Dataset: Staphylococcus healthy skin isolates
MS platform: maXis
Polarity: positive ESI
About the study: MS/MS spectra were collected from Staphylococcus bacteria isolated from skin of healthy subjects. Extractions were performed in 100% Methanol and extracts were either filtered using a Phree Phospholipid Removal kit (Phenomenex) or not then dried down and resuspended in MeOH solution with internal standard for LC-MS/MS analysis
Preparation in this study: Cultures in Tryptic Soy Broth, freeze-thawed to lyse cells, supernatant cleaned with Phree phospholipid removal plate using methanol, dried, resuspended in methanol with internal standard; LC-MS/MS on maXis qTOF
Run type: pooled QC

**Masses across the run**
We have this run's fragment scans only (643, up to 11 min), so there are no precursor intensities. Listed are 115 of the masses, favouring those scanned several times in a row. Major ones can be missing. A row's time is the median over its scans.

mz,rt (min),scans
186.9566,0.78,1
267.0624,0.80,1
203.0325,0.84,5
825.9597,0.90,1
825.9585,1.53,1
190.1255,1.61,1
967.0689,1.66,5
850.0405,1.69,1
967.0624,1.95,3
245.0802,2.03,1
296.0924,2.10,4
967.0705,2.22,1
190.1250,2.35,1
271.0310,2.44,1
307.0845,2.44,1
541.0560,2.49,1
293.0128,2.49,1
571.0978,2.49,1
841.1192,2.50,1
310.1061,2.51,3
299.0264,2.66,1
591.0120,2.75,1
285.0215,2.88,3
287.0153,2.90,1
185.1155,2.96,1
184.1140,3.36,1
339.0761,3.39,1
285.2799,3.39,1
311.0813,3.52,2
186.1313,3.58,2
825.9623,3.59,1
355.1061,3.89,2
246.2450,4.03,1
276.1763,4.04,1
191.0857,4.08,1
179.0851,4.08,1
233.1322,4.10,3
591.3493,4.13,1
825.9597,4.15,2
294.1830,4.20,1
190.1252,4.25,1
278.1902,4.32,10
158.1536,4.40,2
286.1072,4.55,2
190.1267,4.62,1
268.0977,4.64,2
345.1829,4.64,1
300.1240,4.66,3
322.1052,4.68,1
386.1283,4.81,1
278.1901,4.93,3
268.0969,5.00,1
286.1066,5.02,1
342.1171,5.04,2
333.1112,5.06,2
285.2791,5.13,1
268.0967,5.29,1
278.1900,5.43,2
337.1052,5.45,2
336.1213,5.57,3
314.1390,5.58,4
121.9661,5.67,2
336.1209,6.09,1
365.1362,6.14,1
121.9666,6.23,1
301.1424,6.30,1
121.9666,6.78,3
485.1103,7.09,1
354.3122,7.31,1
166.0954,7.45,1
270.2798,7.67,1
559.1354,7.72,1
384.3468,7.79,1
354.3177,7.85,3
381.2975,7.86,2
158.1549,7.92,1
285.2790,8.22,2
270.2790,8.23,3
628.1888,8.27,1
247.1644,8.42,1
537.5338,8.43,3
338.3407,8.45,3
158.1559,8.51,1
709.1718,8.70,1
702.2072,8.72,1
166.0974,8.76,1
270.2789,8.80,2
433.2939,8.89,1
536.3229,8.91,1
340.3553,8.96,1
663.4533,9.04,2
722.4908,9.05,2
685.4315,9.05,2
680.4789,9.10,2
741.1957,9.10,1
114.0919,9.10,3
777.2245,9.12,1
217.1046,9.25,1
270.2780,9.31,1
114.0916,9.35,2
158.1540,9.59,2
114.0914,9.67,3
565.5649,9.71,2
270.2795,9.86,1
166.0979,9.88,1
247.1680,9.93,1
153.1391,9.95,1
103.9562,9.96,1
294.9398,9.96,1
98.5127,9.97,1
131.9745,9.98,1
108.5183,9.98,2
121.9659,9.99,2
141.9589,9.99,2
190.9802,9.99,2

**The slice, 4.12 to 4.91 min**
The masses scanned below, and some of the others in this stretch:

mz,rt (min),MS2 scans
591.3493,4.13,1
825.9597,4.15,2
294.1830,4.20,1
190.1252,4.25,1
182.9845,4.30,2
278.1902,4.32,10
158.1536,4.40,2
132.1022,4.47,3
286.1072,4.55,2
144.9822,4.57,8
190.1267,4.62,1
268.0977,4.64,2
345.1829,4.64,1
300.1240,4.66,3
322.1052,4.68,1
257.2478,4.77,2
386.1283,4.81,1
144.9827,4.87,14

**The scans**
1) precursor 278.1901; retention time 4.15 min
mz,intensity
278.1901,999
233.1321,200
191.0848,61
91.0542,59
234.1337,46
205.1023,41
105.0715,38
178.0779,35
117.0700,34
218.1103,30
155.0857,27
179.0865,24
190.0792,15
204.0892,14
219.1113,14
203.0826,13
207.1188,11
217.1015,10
The ion is C20H24N+. A better scan would help confirm this.

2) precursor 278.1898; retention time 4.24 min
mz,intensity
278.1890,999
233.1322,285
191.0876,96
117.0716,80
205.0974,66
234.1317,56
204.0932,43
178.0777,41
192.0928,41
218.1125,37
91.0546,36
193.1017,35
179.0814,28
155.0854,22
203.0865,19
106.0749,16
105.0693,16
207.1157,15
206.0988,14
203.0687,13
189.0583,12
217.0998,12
The ion is C20H24N+. A better scan would help confirm this.

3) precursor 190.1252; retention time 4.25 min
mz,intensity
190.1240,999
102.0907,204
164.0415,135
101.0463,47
Ion formula probably C9H20NOS+.
Candidates for C9H19NOS [M+H]+, with the chance of each:
EPTC, CCCN(CCC)C(=O)SCC (11%)
other (89%)

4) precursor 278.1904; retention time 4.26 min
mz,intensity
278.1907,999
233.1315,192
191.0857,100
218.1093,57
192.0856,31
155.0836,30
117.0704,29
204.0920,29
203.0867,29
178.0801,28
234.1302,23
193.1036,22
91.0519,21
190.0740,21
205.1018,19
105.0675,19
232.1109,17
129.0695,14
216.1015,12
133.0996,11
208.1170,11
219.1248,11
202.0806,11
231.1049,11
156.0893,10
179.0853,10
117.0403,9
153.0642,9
The ion is C20H24N+. A better scan would help confirm this.

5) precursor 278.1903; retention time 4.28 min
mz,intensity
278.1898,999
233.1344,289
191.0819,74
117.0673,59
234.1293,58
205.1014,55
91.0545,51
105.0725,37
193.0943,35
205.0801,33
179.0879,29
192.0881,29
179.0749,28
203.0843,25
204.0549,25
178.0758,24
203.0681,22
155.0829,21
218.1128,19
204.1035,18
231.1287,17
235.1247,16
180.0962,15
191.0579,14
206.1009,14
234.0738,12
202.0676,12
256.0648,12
The ion is C20H24N+. A better scan would help confirm this.

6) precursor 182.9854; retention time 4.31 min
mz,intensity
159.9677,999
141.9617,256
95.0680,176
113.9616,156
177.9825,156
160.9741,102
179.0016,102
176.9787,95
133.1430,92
Likely inorganic or metal-containing ion.

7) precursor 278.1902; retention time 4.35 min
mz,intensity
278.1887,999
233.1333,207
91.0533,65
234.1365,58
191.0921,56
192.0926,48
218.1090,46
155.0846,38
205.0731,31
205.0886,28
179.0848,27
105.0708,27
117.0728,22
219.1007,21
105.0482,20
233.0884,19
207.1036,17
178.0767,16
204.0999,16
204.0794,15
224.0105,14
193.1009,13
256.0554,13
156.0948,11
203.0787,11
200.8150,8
The ion is C20H24N+.

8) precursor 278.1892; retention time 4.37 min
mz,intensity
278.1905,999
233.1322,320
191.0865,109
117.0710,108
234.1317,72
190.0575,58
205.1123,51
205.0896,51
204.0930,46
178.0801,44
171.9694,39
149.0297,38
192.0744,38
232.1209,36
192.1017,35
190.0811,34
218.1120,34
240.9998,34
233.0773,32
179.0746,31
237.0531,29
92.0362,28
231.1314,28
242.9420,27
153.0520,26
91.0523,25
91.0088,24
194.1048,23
The ion is C20H24N+.

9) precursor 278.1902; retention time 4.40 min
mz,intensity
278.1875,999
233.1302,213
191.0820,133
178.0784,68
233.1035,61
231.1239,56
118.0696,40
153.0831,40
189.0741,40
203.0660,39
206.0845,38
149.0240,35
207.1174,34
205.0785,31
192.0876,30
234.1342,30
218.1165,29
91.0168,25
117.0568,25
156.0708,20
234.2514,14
The ion is C20H24N+.

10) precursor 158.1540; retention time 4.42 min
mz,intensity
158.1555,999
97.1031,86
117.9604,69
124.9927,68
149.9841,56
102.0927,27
The ion is C9H20NO+. A better scan would help confirm this.

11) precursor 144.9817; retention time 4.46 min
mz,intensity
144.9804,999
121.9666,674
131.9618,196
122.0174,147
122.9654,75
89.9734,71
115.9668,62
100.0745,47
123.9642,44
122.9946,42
Likely inorganic or metal-containing ion.

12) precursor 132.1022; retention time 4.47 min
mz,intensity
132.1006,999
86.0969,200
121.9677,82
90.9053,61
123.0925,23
Ion C6H14NO2+, likely [M+H]+ of C6H13NO2; structure open. Likely class: Carboxylic acids and derivatives.
Candidates for C6H13NO2 [M+H]+, with the chance of each:
Leucine, CC(C)CC(N)C(=O)O (14%)
Isoleucine, CCC(C)C(N)C(=O)O (7%)
other (79%)

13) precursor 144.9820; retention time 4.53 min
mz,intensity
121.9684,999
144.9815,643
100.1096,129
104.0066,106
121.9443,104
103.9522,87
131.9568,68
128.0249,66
Likely inorganic or metal-containing ion. A better scan would help confirm this.

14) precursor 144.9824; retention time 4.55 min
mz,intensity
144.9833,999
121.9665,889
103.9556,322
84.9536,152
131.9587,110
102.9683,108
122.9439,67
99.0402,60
Likely inorganic or metal-containing ion. A better scan would help confirm this.

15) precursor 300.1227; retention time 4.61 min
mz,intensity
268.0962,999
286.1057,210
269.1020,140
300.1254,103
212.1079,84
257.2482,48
Fragment formulas: 286.1057 C16H16NO4+, 268.0962 C16H14NO3+, 212.1079 C14H14NO+. The ion is C17H18NO4+. Likely class: Coumarins and derivatives.

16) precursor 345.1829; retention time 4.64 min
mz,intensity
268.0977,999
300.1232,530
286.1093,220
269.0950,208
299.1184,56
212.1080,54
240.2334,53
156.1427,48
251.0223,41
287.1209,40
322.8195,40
Precursor loses C2H7N to 300.1232, C3H9N to 286.1093.

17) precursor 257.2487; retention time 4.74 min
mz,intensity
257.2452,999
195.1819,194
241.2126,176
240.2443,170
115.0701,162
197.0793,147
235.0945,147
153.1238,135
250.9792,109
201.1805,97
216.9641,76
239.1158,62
Ion formula probably C16H33O2+. A better scan would help confirm this.

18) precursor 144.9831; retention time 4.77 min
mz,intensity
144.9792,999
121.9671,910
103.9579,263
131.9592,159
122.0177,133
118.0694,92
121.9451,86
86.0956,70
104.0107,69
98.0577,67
Likely inorganic or metal-containing ion.

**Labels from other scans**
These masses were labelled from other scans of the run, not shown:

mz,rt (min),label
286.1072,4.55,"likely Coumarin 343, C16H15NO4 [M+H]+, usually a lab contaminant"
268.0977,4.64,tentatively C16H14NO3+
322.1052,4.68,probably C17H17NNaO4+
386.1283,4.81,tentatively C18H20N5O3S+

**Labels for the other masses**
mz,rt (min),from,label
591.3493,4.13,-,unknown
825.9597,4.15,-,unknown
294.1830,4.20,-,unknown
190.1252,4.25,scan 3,tentatively C9H20NOS+
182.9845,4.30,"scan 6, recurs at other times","probably an inorganic or metal-containing ion (perhaps background, or a peak's tail)"
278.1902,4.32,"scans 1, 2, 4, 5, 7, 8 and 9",probably C20H24N+
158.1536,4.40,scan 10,probably C9H20NO+
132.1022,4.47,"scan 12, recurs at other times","probably C6H13NO2 [M+H]+ (perhaps background, or a peak's tail)"
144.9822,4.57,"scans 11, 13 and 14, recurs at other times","probably an inorganic or metal-containing ion (perhaps background, or a peak's tail)"
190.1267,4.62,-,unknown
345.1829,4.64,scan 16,unknown
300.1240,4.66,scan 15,C17H18NO4+
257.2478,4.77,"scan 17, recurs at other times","tentatively C16H33O2+ (perhaps background, or a peak's tail)"
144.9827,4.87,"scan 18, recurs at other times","probably an inorganic or metal-containing ion (perhaps background, or a peak's tail)"